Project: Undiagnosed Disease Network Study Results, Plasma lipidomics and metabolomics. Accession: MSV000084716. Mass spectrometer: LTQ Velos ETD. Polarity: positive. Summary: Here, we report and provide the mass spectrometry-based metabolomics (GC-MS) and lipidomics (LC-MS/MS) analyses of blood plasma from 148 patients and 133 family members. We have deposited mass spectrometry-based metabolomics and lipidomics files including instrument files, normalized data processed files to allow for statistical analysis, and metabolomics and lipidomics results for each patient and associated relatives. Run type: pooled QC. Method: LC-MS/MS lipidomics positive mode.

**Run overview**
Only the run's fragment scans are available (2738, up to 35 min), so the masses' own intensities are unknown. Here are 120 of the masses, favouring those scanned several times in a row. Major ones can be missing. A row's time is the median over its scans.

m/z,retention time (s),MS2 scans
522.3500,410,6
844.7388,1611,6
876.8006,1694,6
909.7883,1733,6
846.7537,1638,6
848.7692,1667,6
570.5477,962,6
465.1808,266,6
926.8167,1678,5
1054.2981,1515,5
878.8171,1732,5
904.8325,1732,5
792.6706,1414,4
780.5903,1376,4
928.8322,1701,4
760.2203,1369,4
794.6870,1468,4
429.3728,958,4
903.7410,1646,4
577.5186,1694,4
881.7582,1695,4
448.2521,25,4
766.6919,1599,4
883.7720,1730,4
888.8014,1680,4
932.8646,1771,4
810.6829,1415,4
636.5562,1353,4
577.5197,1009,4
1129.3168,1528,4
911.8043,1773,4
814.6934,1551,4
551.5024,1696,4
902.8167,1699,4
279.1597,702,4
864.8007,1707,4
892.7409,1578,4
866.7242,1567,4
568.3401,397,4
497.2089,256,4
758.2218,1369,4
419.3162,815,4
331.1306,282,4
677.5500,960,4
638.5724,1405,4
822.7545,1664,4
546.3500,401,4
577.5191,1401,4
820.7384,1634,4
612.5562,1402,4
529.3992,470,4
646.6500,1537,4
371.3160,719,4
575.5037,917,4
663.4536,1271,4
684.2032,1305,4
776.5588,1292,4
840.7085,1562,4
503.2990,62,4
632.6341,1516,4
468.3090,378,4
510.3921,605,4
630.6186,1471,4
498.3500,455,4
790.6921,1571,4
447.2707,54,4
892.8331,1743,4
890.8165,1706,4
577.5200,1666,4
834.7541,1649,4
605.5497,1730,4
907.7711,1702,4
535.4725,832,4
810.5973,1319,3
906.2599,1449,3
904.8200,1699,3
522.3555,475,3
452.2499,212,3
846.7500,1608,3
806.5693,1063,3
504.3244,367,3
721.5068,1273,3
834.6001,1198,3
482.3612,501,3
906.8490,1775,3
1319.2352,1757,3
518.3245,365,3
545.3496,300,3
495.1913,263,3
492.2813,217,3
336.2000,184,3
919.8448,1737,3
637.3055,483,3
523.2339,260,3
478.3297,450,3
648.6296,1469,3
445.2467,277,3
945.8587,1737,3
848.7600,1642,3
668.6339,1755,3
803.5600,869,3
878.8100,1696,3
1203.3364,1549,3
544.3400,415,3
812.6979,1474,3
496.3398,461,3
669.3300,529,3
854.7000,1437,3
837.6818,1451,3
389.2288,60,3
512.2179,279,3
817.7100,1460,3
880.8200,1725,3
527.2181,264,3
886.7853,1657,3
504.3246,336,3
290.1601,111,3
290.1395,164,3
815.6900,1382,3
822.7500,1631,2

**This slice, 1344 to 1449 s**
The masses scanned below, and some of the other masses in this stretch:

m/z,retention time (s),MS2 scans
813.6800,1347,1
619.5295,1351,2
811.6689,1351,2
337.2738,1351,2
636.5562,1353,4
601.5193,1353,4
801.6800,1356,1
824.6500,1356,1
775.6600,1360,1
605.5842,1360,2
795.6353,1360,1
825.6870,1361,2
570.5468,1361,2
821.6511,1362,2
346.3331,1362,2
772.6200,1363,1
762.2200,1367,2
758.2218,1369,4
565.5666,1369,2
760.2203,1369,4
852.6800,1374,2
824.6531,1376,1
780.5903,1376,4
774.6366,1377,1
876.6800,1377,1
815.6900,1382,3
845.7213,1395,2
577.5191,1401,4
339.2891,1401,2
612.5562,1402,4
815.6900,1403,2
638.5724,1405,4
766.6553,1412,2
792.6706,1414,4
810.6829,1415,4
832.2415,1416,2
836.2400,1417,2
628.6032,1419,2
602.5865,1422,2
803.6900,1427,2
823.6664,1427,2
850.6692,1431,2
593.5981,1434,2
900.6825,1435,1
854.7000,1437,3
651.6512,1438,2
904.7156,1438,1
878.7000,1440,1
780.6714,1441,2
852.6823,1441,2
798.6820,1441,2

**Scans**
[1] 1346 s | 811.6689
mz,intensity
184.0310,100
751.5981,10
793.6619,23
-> Likely the lipid SM 42:3;O2 (C47H91N2O6P, [M+H]+). A better scan would help confirm this. Estimated probability 0.86.
Assigned peaks: 751.5981 C45H84O6P+ (loss of C2H8N2); 793.6619 C47H90N2O5P+ (loss of H2O)

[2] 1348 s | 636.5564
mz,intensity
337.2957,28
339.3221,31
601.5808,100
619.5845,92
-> Ion formula probably C39H74NO5+. A better scan would help confirm this. Some main peaks are unassigned, so the spectrum may be mixed.

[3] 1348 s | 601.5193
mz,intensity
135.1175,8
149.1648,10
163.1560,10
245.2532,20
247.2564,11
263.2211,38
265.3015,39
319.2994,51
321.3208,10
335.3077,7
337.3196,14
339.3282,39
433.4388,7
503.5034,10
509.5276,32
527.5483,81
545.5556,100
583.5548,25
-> Ion formula probably C39H69O4+.

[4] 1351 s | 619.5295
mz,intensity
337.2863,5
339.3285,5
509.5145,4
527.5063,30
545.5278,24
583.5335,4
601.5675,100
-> Likely inorganic or metal-containing ion. Estimated probability 0.80.

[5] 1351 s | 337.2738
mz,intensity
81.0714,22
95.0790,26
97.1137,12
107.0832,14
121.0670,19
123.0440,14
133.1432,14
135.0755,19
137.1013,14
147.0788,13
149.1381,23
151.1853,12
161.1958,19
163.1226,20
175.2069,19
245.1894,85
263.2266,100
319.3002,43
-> Ion formula probably C21H37O3+. Some main peaks are unassigned, so the spectrum may be mixed.

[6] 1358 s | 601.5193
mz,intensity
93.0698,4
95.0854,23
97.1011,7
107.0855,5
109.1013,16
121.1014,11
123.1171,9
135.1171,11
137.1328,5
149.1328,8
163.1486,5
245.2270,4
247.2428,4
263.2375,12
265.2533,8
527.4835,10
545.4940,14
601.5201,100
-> Ion formula probably C39H69O4+. Estimated probability 0.85.
Assigned peaks: 93.0698 C7H9+; 95.0854 C7H11+; 97.1011 C7H13+; 107.0855 C8H11+; 109.1013 C8H13+; 121.1014 C9H13+; 123.1171 C9H15+; 135.1171 C10H15+; 137.1328 C10H17+; 149.1328 C11H17+; 163.1486 C12H19+; 245.2270 C18H29+; 247.2428 C18H31+; 263.2375 C18H31O+; 265.2533 C18H33O+; 527.4835 C36H63O2+ (loss of C3H6O2); 545.4940 C36H65O3+ (loss of C3H4O); 601.5201 C39H69O4+ precursor

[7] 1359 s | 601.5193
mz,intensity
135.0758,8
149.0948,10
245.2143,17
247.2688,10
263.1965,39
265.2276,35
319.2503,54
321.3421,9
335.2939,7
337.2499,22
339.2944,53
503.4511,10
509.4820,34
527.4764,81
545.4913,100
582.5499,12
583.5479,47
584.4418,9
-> Ion formula probably C39H69O4+. A better scan would help confirm this. Some main peaks are unassigned, so the spectrum may be mixed.

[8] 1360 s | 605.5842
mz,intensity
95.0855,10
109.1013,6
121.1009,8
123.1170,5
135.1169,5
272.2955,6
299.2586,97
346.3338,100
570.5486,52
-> Mass differences fit H2O + NH3 to 570.5486. Small ions: 123.1170 C9H15+, 121.1009 C9H13+, 109.1013 C8H13+, 95.0855 C7H11+.

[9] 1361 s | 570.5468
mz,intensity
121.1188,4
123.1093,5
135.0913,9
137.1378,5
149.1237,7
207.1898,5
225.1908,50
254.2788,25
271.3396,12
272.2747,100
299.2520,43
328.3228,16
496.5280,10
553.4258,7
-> Ion formula probably C35H72NO4+.

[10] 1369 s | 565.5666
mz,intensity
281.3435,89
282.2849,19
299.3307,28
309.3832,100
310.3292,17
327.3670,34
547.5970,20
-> Ion formula C36H73N2O2+; adduct and structure open. A better scan would help confirm this. Some main peaks are unassigned, so the spectrum may be mixed.

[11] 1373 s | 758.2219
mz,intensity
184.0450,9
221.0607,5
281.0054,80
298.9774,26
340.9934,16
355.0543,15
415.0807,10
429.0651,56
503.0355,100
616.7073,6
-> Likely siloxane background ion. A better scan would help confirm this. Estimated probability 0.93.

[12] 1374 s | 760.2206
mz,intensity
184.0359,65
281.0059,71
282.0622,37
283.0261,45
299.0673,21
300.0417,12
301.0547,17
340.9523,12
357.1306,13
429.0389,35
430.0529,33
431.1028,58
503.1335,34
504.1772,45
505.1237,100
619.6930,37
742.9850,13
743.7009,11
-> Likely siloxane background ion. A better scan would help confirm this. Estimated probability 0.93.

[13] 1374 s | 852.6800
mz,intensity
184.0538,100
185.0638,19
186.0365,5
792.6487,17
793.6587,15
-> Ion formula probably C50H95NO7P+. A better scan would help confirm this.

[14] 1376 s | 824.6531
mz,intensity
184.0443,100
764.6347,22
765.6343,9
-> Likely formula C48H92NO8P ([M+H-H2O]+, ion C48H91NO7P+). A better scan would help confirm this. Estimated probability 0.73.
Assigned peaks: 764.6347 C46H87NO5P+ (loss of C2H4O2)

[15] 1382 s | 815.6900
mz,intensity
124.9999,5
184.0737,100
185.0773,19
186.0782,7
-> Likely the lipid SM 42:2;O2 (C47H93N2O6P, [M+H]+). The selected precursor is its M+2 isotope peak. Estimated probability 0.72.

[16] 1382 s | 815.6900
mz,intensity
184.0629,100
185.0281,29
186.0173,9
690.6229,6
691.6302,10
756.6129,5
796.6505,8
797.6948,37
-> A weak lead: SM 42:2;O2, C47H93N2O6P, [M+H]+. The selected precursor is its M+2 isotope peak. Estimated probability 0.62.

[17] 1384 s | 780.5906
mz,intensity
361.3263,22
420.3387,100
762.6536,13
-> A weak lead: PE 40:3, C45H84NO8P, [M+H-H2O]+. Estimated probability 0.59.

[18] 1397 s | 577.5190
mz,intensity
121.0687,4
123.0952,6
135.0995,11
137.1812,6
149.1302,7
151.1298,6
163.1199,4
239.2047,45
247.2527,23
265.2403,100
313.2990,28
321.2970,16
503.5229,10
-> Ion formula probably C37H69O4+.

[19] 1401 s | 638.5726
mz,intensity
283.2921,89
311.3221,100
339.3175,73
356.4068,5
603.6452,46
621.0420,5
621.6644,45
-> Ion formula probably C39H76NO5+. A better scan would help confirm this. Some main peaks are unassigned, so the spectrum may be mixed.

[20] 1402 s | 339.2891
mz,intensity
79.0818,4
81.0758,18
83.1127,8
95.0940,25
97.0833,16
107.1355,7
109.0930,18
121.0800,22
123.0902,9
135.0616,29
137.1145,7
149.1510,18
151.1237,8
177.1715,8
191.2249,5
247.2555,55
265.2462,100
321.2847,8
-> Ion formula C21H39O3+; adduct and structure open. A better scan would help confirm this. Some main peaks are unassigned, so the spectrum may be mixed.

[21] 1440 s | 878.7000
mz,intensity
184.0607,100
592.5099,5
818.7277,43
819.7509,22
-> Likely the lipid PC O-44:5 (C52H96NO7P, [M+H]+). A better scan would help confirm this. Estimated probability 0.73.
Assigned peaks: 184.0607 C8H10NO4+; 592.5099 C33H71NO5P+

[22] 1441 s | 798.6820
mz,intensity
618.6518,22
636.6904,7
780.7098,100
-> Ion formula C47H92NO8+; adduct and structure open. A better scan would help confirm this. Some main peaks are unassigned, so the spectrum may be mixed.

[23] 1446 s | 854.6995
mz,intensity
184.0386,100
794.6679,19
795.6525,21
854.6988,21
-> Ion formula probably C50H97NO7P+. A better scan would help confirm this. Estimated probability 0.71.
Assigned peaks: 184.0386 C11H6NO2+; 795.6525 C47H90NO6P+•; 854.6988 C50H97NO7P+ precursor

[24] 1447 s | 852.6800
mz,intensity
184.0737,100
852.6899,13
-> Likely the lipid PC O-42:4 (C50H94NO7P, [M+H]+). Estimated probability 0.77.
Assigned peaks: 184.0737 C5H15NO4P+; 852.6899 C50H95NO7P+ precursor

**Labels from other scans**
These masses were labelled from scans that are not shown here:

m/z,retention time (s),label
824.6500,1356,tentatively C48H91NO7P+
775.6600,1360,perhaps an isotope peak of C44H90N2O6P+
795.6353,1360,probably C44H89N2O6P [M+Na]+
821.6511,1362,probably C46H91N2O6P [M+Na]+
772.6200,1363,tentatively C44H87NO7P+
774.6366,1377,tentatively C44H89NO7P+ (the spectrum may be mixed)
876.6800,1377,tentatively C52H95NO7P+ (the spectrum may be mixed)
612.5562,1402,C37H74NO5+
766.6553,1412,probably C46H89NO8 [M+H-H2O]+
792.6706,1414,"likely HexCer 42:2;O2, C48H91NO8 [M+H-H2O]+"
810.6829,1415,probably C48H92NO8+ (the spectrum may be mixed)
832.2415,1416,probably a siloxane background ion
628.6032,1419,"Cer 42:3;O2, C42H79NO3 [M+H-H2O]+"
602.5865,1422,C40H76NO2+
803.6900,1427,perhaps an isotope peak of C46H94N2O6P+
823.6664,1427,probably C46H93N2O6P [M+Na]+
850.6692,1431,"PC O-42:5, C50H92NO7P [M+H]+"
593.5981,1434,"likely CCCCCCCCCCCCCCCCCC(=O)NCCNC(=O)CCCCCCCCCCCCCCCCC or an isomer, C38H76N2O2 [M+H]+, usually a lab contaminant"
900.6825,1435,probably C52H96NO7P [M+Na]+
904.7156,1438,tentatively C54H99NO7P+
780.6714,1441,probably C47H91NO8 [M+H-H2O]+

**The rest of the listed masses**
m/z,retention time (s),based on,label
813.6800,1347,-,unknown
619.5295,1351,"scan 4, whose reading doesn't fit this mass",unknown
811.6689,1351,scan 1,"likely SM 42:3;O2, C47H91N2O6P [M+H]+"
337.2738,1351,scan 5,tentatively C21H37O3+ (the spectrum may be mixed)
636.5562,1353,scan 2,tentatively C39H74NO5+ (the spectrum may be mixed)
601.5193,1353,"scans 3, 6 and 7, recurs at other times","tentatively C39H69O4+ (perhaps background, or a peak's tail)"
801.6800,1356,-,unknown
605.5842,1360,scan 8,unknown
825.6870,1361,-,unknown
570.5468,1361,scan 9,tentatively C35H72NO4+
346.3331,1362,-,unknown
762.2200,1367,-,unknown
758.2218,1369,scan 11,probably a siloxane background ion
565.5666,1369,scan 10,probably C36H73N2O2+ (the spectrum may be mixed)
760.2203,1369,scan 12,probably a siloxane background ion
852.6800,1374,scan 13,tentatively C50H95NO7P+
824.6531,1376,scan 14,probably C48H92NO8P [M+H-H2O]+
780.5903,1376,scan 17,"tentatively PE 40:3, C45H84NO8P [M+H-H2O]+"
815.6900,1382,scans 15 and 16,perhaps an isotope peak of C47H94N2O6P+
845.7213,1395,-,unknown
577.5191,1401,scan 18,tentatively C37H69O4+
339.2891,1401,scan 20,probably C21H39O3+ (the spectrum may be mixed)
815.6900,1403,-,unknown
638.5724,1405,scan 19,tentatively C39H76NO5+ (the spectrum may be mixed)
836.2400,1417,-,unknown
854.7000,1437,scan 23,tentatively C50H97NO7P+
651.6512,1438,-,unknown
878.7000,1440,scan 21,"likely PC O-44:5, C52H96NO7P [M+H]+"
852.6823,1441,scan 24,"likely PC O-42:4, C50H94NO7P [M+H]+"
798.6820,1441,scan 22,probably C47H92NO8+ (the spectrum may be mixed)